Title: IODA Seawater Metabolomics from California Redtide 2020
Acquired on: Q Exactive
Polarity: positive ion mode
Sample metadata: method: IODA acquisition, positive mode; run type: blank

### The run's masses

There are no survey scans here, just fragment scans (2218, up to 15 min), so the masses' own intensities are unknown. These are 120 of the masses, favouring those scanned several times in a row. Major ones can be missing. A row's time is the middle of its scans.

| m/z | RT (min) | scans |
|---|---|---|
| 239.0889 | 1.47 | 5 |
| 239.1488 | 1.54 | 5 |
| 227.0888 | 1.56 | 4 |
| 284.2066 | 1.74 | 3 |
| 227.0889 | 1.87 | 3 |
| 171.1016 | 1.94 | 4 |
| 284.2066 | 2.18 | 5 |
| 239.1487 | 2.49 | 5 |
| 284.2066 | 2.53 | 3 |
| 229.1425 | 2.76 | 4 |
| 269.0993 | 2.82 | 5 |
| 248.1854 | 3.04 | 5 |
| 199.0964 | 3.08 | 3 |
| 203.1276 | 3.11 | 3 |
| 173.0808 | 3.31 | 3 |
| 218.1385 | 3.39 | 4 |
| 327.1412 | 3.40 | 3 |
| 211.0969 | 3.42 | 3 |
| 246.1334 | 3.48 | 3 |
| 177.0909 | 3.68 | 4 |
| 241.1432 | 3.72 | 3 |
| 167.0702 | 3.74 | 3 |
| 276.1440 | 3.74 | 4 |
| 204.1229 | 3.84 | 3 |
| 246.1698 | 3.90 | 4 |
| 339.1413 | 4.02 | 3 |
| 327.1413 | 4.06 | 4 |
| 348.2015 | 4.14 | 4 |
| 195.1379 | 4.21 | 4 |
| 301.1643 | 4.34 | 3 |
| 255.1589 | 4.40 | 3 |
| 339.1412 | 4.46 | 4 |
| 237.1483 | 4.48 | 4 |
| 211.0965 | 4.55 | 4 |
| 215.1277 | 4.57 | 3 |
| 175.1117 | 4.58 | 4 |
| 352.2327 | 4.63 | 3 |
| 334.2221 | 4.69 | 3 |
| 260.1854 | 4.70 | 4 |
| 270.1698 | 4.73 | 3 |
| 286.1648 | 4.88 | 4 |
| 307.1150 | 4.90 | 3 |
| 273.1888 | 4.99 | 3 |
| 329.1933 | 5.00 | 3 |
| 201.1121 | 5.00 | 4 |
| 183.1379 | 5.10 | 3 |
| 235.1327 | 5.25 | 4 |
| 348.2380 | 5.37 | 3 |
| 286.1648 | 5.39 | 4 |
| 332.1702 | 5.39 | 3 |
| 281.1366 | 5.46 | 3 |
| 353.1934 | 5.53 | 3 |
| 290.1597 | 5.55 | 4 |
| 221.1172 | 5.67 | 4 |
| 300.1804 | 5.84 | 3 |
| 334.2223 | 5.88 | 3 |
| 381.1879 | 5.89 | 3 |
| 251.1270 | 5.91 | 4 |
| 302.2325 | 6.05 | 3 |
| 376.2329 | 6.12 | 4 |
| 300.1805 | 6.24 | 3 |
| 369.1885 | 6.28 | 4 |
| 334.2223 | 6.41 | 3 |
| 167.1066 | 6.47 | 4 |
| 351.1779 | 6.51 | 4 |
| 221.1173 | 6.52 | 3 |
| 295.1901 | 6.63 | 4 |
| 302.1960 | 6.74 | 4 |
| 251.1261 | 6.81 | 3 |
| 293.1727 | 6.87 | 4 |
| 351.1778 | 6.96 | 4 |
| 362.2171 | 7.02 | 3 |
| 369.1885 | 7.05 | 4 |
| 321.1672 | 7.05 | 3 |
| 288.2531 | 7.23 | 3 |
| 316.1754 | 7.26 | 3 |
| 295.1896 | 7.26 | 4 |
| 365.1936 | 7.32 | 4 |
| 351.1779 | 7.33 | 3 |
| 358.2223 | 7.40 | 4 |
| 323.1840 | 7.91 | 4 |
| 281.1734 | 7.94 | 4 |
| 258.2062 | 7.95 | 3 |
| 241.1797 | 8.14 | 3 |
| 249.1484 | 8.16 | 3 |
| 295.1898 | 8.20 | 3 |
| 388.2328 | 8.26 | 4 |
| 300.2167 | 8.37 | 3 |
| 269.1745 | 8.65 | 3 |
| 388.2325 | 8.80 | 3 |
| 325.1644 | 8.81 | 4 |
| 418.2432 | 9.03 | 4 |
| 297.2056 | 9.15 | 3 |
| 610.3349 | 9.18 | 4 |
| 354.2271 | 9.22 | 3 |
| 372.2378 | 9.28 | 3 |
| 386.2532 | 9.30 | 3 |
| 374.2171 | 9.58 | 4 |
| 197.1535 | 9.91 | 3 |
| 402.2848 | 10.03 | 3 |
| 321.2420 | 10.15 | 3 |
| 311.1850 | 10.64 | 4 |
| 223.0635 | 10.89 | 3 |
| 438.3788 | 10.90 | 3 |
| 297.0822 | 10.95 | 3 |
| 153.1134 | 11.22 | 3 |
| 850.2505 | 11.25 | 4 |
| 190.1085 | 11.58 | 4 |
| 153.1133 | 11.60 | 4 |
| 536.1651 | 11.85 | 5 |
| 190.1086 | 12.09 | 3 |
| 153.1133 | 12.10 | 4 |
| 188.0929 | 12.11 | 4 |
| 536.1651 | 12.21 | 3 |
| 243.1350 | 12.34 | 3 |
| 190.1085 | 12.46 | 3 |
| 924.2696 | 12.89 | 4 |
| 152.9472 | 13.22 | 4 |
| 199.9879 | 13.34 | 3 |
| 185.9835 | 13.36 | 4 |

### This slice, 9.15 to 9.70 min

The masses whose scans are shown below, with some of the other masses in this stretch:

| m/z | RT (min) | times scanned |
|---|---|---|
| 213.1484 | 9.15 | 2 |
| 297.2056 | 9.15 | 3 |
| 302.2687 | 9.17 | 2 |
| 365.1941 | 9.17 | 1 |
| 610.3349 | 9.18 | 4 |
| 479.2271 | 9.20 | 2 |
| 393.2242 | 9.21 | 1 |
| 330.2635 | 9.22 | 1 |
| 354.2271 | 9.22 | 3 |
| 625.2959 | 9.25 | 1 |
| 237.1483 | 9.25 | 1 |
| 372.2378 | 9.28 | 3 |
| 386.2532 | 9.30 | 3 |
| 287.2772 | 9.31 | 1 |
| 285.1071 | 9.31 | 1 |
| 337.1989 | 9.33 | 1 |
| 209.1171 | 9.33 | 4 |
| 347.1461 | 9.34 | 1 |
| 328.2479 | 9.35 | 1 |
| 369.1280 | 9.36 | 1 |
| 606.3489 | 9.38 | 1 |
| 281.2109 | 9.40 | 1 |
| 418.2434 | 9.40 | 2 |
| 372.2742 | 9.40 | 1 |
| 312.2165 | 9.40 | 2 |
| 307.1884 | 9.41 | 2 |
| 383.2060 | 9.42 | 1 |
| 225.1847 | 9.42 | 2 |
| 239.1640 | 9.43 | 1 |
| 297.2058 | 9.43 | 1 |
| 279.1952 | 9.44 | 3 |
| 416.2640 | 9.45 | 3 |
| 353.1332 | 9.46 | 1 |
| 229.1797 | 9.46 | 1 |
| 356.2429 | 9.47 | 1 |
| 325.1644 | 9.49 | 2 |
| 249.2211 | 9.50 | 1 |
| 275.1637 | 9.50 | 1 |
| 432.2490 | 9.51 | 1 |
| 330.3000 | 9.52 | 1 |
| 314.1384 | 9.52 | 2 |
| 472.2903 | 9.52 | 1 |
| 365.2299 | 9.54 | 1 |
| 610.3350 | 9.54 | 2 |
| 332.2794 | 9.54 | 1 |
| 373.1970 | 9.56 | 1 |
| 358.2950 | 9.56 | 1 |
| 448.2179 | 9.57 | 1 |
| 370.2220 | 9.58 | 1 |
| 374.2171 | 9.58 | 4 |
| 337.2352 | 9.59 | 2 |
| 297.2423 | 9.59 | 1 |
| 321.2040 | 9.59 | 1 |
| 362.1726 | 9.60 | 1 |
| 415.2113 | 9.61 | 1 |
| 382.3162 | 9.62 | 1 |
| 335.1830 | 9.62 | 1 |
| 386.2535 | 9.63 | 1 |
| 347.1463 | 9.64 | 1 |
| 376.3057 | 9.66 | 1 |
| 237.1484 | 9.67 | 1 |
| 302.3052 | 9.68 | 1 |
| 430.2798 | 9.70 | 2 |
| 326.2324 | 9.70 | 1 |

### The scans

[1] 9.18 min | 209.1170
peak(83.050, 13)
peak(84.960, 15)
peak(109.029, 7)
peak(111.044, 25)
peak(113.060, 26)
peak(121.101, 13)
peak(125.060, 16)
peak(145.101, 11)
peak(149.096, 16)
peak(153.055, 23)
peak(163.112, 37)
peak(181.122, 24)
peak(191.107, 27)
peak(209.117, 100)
Ion formula C12H17O3+; adduct and structure open. Estimated probability 1.00.
Assigned peaks:
- 209.117 C12H17O3+ (precursor)
- 191.107 C12H15O2+
- 181.122 C11H17O2+
- 163.112 C11H15O+
- 153.055 C8H9O3+
- 149.096 C10H13O+
- 145.101 C11H13+
- 125.060 C7H9O2+
- 113.060 C6H9O2+
- 111.044 C6H7O2+
- 109.029 C6H5O2+
- 83.050 C5H7O+

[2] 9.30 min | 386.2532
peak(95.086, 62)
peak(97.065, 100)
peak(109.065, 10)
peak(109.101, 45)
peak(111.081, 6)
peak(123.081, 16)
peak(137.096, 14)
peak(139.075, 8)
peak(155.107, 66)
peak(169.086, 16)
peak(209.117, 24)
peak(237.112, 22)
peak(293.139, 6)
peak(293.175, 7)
Likely formula C20H32O6 ([M+NH4]+, ion C20H36NO6+). Estimated probability 0.97.
Assigned peaks:
- 293.175 C17H25O4+
- 209.117 C12H17O3+
- 169.086 C9H13O3+
- 155.107 C9H15O2+
- 111.081 C7H11O+
- 109.101 C8H13+
- 109.065 C7H9O+
- 97.065 C6H9O+
- 95.086 C7H11+

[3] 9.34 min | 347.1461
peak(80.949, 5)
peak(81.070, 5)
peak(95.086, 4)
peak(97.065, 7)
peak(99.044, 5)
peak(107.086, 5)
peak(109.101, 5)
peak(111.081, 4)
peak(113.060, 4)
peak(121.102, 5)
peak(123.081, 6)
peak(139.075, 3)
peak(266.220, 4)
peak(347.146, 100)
Likely formula C17H24O6 ([M+Na]+, ion C17H24NaO6+). Estimated probability 0.92.
Assigned peaks:
- 347.146 C17H24NaO6+ (precursor)
- 113.060 C6H9O2+
- 111.081 C7H11O+
- 109.101 C8H13+
- 107.086 C8H11+
- 99.044 C5H7O2+
- 97.065 C6H9O+
- 95.086 C7H11+
- 81.070 C6H9+

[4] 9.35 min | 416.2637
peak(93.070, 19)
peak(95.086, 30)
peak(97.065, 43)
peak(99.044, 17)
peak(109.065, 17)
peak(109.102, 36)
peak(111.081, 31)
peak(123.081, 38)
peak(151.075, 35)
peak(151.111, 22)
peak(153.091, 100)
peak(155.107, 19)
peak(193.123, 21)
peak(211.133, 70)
Likely formula C21H34O7 ([M+NH4]+, ion C21H38NO7+). Estimated probability 0.99.
Assigned peaks:
- 211.133 C12H19O3+
- 193.123 C12H17O2+
- 155.107 C9H15O2+
- 153.091 C9H13O2+
- 151.111 C10H15O+
- 151.075 C9H11O2+
- 111.081 C7H11O+
- 109.102 C8H13+
- 109.065 C7H9O+
- 99.044 C5H7O2+
- 97.065 C6H9O+
- 95.086 C7H11+
- 93.070 C7H9+

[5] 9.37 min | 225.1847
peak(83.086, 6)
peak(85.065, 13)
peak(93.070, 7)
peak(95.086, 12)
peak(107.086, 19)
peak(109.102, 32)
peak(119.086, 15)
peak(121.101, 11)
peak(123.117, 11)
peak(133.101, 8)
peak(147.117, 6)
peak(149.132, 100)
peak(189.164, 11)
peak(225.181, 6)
Likely formula C14H24O2 ([M+H]+, ion C14H25O2+). Estimated probability 0.74.
Assigned peaks:
- 189.164 C14H21+
- 149.132 C11H17+
- 147.117 C11H15+
- 123.117 C9H15+
- 119.086 C9H11+
- 109.102 C8H13+
- 107.086 C8H11+
- 95.086 C7H11+
- 93.070 C7H9+
- 85.065 C5H9O+
- 83.086 C6H11+

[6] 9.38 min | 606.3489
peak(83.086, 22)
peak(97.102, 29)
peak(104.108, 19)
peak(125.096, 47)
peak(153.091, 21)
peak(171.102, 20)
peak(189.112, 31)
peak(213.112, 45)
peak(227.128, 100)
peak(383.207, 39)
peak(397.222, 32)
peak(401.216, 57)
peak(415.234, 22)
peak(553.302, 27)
Ion formula probably C29H52NO12+.
Assigned peaks:
- 553.302 C29H45O10+
- 415.234 C21H35O8+
- 401.216 C20H33O8+
- 397.222 C21H33O7+
- 383.207 C20H31O7+
- 227.128 C12H19O4+
- 213.112 C11H17O4+
- 189.112 C9H17O4+
- 171.102 C9H15O3+
- 153.091 C9H13O2+
- 125.096 C8H13O+
- 97.102 C7H13+
- 83.086 C6H11+

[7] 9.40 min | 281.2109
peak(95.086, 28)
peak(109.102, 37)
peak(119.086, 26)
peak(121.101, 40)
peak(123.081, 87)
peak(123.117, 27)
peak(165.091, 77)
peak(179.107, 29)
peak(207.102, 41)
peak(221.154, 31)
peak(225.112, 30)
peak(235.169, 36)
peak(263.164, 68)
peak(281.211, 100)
Ion formula C17H29O3+; adduct and structure open. Estimated probability 1.00.
Assigned peaks:
- 281.211 C17H29O3+ (precursor)
- 235.169 C15H23O2+
- 221.154 C14H21O2+
- 179.107 C11H15O2+
- 165.091 C10H13O2+
- 123.117 C9H15+
- 119.086 C9H11+
- 109.102 C8H13+
- 95.086 C7H11+

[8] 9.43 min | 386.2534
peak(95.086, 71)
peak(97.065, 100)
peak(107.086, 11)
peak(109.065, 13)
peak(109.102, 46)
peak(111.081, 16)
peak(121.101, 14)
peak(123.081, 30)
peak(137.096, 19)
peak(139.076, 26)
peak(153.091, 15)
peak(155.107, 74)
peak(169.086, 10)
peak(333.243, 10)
Likely formula C20H32O6 ([M+NH4]+, ion C20H36NO6+). Estimated probability 0.98.
Assigned peaks:
- 169.086 C9H13O3+
- 155.107 C9H15O2+
- 153.091 C9H13O2+
- 111.081 C7H11O+
- 109.102 C8H13+
- 109.065 C7H9O+
- 107.086 C8H11+
- 97.065 C6H9O+
- 95.086 C7H11+

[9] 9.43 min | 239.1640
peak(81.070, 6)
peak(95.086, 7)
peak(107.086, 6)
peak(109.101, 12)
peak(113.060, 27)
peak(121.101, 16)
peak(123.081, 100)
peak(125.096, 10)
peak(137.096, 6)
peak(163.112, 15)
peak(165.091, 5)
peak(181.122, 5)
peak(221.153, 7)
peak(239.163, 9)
Ion formula C14H23O3+; adduct and structure open. Estimated probability 1.00.
Assigned peaks:
- 239.163 C14H23O3+ (precursor)
- 221.153 C14H21O2+
- 181.122 C11H17O2+
- 165.091 C10H13O2+
- 163.112 C11H15O+
- 125.096 C8H13O+
- 113.060 C6H9O2+
- 109.101 C8H13+
- 107.086 C8H11+
- 95.086 C7H11+
- 81.070 C6H9+

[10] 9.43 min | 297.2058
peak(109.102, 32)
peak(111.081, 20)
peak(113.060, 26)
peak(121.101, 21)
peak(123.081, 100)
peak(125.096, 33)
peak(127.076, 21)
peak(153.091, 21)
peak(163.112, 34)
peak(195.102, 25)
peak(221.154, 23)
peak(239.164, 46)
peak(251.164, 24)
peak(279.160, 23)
Ion formula probably C17H29O4+. Estimated probability 0.79.
Assigned peaks:
- 251.164 C15H23O3+
- 239.164 C14H23O3+
- 221.154 C14H21O2+
- 195.102 C11H15O3+
- 163.112 C11H15O+
- 153.091 C9H13O2+
- 127.076 C7H11O2+
- 125.096 C8H13O+
- 113.060 C6H9O2+
- 111.081 C7H11O+
- 109.102 C8H13+

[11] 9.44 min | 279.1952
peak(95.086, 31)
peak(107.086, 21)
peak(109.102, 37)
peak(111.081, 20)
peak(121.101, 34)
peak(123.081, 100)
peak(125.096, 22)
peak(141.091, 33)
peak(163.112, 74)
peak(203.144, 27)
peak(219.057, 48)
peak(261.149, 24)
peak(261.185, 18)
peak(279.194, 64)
Ion formula C17H27O3+; adduct and structure open. Estimated probability 1.00.
Assigned peaks:
- 279.194 C17H27O3+ (precursor)
- 261.185 C17H25O2+
- 203.144 C14H19O+
- 163.112 C11H15O+
- 141.091 C8H13O2+
- 125.096 C8H13O+
- 111.081 C7H11O+
- 109.102 C8H13+
- 107.086 C8H11+
- 95.086 C7H11+

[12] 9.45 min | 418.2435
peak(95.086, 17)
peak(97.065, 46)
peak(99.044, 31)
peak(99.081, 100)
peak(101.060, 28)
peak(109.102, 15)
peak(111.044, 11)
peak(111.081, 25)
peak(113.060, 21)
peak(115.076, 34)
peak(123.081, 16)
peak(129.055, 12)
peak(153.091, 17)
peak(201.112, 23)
Likely formula C20H32O8 ([M+NH4]+, ion C20H36NO8+). Estimated probability 0.82.
Assigned peaks:
- 201.112 C10H17O4+
- 153.091 C9H13O2+
- 129.055 C6H9O3+
- 115.076 C6H11O2+
- 113.060 C6H9O2+
- 111.081 C7H11O+
- 111.044 C6H7O2+
- 109.102 C8H13+
- 101.060 C5H9O2+
- 99.081 C6H11O+
- 99.044 C5H7O2+
- 97.065 C6H9O+
- 95.086 C7H11+

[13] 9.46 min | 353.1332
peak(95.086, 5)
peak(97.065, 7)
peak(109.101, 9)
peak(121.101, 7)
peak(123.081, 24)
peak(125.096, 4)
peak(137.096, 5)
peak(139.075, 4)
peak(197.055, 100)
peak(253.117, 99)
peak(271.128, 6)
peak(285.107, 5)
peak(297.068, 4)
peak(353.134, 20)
Small ions: 109.101 C8H13+, 97.065 C6H9O+, 95.086 C7H11+. Formula: undetermined. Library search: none.

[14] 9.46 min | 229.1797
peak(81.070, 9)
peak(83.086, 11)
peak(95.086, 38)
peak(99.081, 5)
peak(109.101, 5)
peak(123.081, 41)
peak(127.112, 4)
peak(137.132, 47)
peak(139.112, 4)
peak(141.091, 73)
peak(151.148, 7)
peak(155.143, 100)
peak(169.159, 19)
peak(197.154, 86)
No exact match. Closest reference: Methyl jasmonate, CCC=CCC1C(=O)CCC1CC(=O)OC ([M+H]+ 225.1485), shifted by +4.0313 (+H4). 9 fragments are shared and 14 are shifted. Ion C13H25O3+, neutral C13H24O3. Treat the relationship as a lead only.
Assigned peaks:
- 197.154 C12H21O2+
- 169.159 C11H21O+
- 155.143 C10H19O+
- 151.148 C11H19+
- 141.091 C8H13O2+
- 137.132 C10H17+
- 127.112 C8H15O+
- 109.101 C8H13+
- 99.081 C6H11O+
- 95.086 C7H11+
- 83.086 C6H11+
- 81.070 C6H9+

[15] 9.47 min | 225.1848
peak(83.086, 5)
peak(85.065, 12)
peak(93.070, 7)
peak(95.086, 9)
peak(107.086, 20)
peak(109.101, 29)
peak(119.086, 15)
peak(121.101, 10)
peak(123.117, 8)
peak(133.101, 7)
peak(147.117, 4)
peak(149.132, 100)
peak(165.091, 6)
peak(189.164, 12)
Likely formula C14H24O2 ([M+H]+, ion C14H25O2+). Estimated probability 0.74.
Assigned peaks:
- 189.164 C14H21+
- 149.132 C11H17+
- 147.117 C11H15+
- 123.117 C9H15+
- 119.086 C9H11+
- 109.101 C8H13+
- 107.086 C8H11+
- 95.086 C7H11+
- 93.070 C7H9+
- 85.065 C5H9O+
- 83.086 C6H11+

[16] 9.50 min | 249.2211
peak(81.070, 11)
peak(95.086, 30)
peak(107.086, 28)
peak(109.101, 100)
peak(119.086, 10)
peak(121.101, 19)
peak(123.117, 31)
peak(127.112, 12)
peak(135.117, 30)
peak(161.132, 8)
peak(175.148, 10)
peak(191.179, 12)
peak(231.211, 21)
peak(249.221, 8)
Ion formula C17H29O+; adduct and structure open. Estimated probability 1.00.
Assigned peaks:
- 249.221 C17H29O+ (precursor)
- 231.211 C17H27+
- 191.179 C14H23+
- 175.148 C13H19+
- 161.132 C12H17+
- 135.117 C10H15+
- 127.112 C8H15O+
- 123.117 C9H15+
- 119.086 C9H11+
- 109.101 C8H13+
- 107.086 C8H11+
- 95.086 C7H11+
- 81.070 C6H9+

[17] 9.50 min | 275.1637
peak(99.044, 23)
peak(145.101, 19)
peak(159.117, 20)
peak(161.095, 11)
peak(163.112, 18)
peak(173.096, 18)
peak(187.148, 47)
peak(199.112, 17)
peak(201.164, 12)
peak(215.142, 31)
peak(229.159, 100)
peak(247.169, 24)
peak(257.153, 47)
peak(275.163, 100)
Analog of Terrecyclic Acid (C=C1C(=O)CC2C3CCC(C(=O)O)C12CC3(C)C); mass difference +26.0157, +C2H2. (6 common, 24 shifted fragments) Formula C17H22O3, [M+H]+. Most simply C2H2 more (two carbons and a double bond), position undetermined. The formula is firmer than the structure.
Assigned peaks:
- 275.163 C17H23O3+ (precursor)
- 257.153 C17H21O2+
- 247.169 C16H23O2+
- 229.159 C16H21O+
- 201.164 C15H21+
- 199.112 C14H15O+
- 187.148 C14H19+
- 173.096 C12H13O+
- 159.117 C12H15+
- 145.101 C11H13+

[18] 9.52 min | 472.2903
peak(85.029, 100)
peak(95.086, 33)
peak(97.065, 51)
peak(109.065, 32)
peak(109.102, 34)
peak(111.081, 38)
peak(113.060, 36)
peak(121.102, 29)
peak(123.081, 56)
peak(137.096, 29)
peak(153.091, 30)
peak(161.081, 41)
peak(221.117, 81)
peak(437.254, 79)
Likely formula C24H38O8 ([M+NH4]+, ion C24H42NO8+). Estimated probability 0.81.
Assigned peaks:
- 437.254 C24H37O7+
- 221.117 C13H17O3+
- 161.081 C7H13O4+
- 153.091 C9H13O2+
- 113.060 C6H9O2+
- 111.081 C7H11O+
- 109.102 C8H13+
- 109.065 C7H9O+
- 97.065 C6H9O+
- 95.086 C7H11+
- 85.029 C4H5O2+

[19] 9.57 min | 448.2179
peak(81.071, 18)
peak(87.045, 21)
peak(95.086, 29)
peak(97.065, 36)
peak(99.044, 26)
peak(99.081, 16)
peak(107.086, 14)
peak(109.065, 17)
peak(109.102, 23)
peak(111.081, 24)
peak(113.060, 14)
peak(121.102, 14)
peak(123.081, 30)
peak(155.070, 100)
The ion is best explained as C20H34NO10+.
Assigned peaks:
- 155.070 C8H11O3+
- 113.060 C6H9O2+
- 111.081 C7H11O+
- 109.102 C8H13+
- 109.065 C7H9O+
- 107.086 C8H11+
- 99.081 C6H11O+
- 99.044 C5H7O2+
- 97.065 C6H9O+
- 95.086 C7H11+
- 87.045 C4H7O2+
- 81.071 C6H9+

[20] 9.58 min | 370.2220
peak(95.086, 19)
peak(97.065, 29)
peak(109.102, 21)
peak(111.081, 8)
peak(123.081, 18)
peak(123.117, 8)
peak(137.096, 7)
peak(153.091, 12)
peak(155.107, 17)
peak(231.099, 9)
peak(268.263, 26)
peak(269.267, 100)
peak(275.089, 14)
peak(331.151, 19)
Ion formula probably C19H32NO6+. This spectrum alone may not be enough to confirm it. Much of the strong signal is not assigned to this ion.

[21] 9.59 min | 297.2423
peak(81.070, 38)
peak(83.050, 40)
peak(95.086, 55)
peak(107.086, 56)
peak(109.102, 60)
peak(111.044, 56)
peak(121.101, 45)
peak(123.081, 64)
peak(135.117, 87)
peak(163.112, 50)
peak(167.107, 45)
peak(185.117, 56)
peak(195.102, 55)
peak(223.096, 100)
Ion formula C18H33O3+; adduct and structure open. This ion alone may not settle the call. Estimated probability 0.97.
Assigned peaks:
- 185.117 C10H17O3+
- 167.107 C10H15O2+
- 163.112 C11H15O+
- 135.117 C10H15+
- 111.044 C6H7O2+
- 109.102 C8H13+
- 107.086 C8H11+
- 95.086 C7H11+
- 83.050 C5H7O+
- 81.070 C6H9+

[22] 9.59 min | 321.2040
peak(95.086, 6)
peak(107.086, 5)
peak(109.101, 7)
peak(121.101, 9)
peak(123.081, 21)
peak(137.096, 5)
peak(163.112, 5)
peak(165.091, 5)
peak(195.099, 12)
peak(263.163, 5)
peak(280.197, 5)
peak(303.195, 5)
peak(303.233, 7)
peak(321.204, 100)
Precursor loses H2O to 303.195. Small ions: 109.101 C8H13+, 107.086 C8H11+, 95.086 C7H11+. Formula: undetermined. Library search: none.

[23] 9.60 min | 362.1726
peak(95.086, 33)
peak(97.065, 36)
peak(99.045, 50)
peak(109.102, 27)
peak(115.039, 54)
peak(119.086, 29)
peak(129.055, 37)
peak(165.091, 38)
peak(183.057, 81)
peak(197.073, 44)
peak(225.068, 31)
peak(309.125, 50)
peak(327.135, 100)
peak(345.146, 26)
Likely formula C17H25ClO5 ([M+NH4]+, ion C17H29ClNO5+). Estimated probability 0.84.
Assigned peaks:
- 345.146 C17H26ClO5+
- 327.135 C17H24ClO4+
- 309.125 C17H22ClO3+
- 197.073 C11H14ClO+
- 183.057 C10H12ClO+
- 165.091 C10H13O2+
- 129.055 C6H9O3+
- 119.086 C9H11+
- 115.039 C5H7O3+
- 109.102 C8H13+
- 99.045 C5H7O2+
- 97.065 C6H9O+
- 95.086 C7H11+

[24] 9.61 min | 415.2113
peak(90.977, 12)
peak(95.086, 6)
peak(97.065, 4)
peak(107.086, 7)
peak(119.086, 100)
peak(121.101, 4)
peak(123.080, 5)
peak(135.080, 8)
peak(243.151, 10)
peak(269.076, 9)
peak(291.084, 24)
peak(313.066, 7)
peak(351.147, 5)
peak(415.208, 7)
Ion formula C24H31O6+; adduct and structure open. Estimated probability 0.96.
Chance of each structure:
- 0.08 Dimethyldibenzylidene sorbitol, Cc1ccc(C2OC3COC(c4ccc(C)c(C)c4)OC3C(C(O)CO)O2)cc1C as [M+H]+
- 0.07 CCc1ccc(C2OC3COC(c4ccc(CC)cc4)OC3C(C(O)CO)O2)cc1 as [M+H]+
- 0.04 Schizandrin, COc1cc2c(c(OC)c1OC)-c1c(cc(OC)c(OC)c1OC)CC(C)(O)C(C)C2 as [M+H-H2O]+
- 0.81 something else
Assigned peaks:
- 415.208 C24H31O6+ (precursor)
- 135.080 C9H11O+
- 119.086 C9H11+
- 107.086 C8H11+
- 97.065 C6H9O+
- 95.086 C7H11+

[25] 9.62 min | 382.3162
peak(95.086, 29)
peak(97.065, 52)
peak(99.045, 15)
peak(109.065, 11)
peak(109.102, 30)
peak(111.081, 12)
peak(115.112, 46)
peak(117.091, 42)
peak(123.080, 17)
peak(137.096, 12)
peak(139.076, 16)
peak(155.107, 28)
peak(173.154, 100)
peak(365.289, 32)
Likely formula C19H40O6 ([M+NH4]+, ion C19H44NO6+). Estimated probability 0.95. Likely class: Organooxygen compounds.
Chance of each structure for C19H40O6 [M+NH4]+:
- 0.07 5,8,11,14-tetramethyl-4,7,10,13,16-pentaoxaicosan-2-ol, CCCCOCC(C)OCC(C)OCC(C)OCC(C)OCC(C)O
- 0.04 CCCCOC(C)COC(C)COC(C)COC(C)COC(C)CO
- 0.89 something else
Assigned peaks:
- 173.154 C10H21O2+
- 155.107 C9H15O2+
- 117.091 C6H13O2+
- 115.112 C7H15O+
- 111.081 C7H11O+
- 109.102 C8H13+
- 109.065 C7H9O+
- 99.045 C5H7O2+
- 97.065 C6H9O+
- 95.086 C7H11+

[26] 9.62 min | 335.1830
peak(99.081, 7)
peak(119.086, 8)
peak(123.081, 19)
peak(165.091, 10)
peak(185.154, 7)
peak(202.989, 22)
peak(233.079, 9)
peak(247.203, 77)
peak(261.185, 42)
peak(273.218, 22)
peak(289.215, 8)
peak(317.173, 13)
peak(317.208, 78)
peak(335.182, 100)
Likely formula C17H28O5 ([M+Na]+, ion C17H28NaO5+). Estimated probability 0.84.
Assigned peaks:
- 335.182 C17H28NaO5+ (precursor)
- 317.173 C17H26NaO4+
- 261.185 C17H25O2+
- 247.203 C15H28NaO+
- 233.079 C11H14NaO4+
- 185.154 C11H21O2+
- 165.091 C10H13O2+
- 119.086 C9H11+
- 99.081 C6H11O+

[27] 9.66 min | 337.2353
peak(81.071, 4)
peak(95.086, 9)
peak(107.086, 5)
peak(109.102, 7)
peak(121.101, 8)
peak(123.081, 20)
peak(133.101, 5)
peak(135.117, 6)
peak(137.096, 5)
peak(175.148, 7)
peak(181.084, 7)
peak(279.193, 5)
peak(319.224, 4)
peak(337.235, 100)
Small ions: 135.117 C10H15+, 133.101 C10H13+, 109.102 C8H13+, 107.086 C8H11+, 95.086 C7H11+, 81.071 C6H9+. Candidate ion formulas, none certain: C18H34NaO4+ 0.16. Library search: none. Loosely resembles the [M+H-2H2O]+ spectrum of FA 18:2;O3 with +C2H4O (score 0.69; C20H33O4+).

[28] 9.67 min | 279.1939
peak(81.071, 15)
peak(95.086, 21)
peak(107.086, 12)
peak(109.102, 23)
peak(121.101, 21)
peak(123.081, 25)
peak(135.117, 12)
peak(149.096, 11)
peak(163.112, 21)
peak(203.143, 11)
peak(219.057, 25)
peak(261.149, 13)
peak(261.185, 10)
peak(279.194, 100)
Precursor loses H2O to 261.185. Small ions: 149.096 C10H13O+, 135.117 C10H15+, 109.102 C8H13+, 107.086 C8H11+, 95.086 C7H11+, 81.071 C6H9+. Formula: undetermined. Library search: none.

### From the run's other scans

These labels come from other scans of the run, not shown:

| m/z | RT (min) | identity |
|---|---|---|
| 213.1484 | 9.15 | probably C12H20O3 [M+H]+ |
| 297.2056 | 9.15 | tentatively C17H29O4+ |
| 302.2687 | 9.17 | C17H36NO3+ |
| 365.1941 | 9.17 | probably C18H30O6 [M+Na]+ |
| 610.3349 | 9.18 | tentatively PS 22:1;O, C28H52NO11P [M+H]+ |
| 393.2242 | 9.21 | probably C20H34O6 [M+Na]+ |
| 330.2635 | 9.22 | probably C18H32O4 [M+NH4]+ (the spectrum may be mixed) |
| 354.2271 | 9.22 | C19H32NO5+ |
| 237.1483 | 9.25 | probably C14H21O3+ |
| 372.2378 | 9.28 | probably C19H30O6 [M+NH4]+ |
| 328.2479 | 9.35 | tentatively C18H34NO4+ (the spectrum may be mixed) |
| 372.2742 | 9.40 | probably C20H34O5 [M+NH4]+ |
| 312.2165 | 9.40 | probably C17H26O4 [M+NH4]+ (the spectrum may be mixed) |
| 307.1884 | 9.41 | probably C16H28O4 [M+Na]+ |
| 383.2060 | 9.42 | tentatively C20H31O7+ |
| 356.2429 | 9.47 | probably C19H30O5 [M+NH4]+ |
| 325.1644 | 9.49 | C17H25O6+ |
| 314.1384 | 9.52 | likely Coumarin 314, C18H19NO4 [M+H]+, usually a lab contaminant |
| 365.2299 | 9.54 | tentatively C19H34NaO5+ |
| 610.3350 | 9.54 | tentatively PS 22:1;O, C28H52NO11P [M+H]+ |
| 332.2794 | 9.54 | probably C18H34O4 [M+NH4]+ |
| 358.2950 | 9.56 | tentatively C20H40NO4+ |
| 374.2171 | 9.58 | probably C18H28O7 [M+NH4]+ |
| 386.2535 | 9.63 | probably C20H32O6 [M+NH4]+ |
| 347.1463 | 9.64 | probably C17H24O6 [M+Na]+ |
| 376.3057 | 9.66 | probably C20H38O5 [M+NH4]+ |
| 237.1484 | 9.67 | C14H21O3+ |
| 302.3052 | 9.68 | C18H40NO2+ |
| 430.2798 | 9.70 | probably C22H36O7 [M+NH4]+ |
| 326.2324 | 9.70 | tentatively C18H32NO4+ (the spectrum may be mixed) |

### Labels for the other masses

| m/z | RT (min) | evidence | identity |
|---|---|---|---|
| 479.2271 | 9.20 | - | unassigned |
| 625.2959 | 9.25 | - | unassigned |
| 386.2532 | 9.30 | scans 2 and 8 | probably C20H32O6 [M+NH4]+ |
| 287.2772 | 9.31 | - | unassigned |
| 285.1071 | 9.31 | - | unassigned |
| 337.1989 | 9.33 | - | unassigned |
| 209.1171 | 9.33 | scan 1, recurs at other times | C12H17O3+ (perhaps background, or a peak's tail) |
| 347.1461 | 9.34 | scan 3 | probably C17H24O6 [M+Na]+ |
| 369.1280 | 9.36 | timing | probably [M+2Na-H]+ of the molecule that gives 347.1461 (C17H24O6) |
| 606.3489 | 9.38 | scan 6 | tentatively C29H52NO12+ |
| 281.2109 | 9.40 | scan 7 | C17H29O3+ |
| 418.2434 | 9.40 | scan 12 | probably C20H32O8 [M+NH4]+ |
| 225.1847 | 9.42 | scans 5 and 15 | probably C14H24O2 [M+H]+ |
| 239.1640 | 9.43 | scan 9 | C14H23O3+ |
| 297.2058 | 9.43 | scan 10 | tentatively C17H29O4+ |
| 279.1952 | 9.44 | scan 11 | C17H27O3+, in a PEG-type series, so probably a contaminant |
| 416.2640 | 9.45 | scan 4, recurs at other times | probably C21H34O7 [M+NH4]+ (perhaps background, or a peak's tail) |
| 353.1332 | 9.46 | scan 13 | unassigned |
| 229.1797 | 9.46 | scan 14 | probably C13H24O3 [M+H]+ |
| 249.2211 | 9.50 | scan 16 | C17H29O+ |
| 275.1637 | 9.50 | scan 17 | probably C17H22O3 [M+H]+ |
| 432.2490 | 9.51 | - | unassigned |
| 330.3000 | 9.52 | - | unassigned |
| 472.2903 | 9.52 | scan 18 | probably C24H38O8 [M+NH4]+ |
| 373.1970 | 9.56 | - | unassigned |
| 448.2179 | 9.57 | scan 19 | C20H34NO10+ |
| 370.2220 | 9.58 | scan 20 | tentatively C19H32NO6+ (the spectrum may be mixed) |
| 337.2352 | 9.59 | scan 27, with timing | probably [M+Na]+ of the molecule that gives 332.2794 (C18H34O4) |
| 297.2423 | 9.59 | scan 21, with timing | probably [M+H-H2O]+ of the molecule that gives 332.2794 (C18H34O4) |
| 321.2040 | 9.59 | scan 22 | unassigned |
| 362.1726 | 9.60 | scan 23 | probably C17H25ClO5 [M+NH4]+ |
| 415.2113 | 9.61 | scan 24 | C24H31O6+ |
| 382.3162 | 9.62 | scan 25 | probably C19H40O6 [M+NH4]+ |
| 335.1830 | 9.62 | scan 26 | probably C17H28O5 [M+Na]+ |

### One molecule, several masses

- At 9.34 min, 2 masses probably come from one molecule, C17H24O6: 347.1461 [M+Na]+ and 369.1280 [M+2Na-H]+.
- At 9.54 min, 3 masses probably come from one molecule, C18H34O4: 332.2794 [M+NH4]+, 337.2352 [M+Na]+ and 297.2423 [M+H-H2O]+.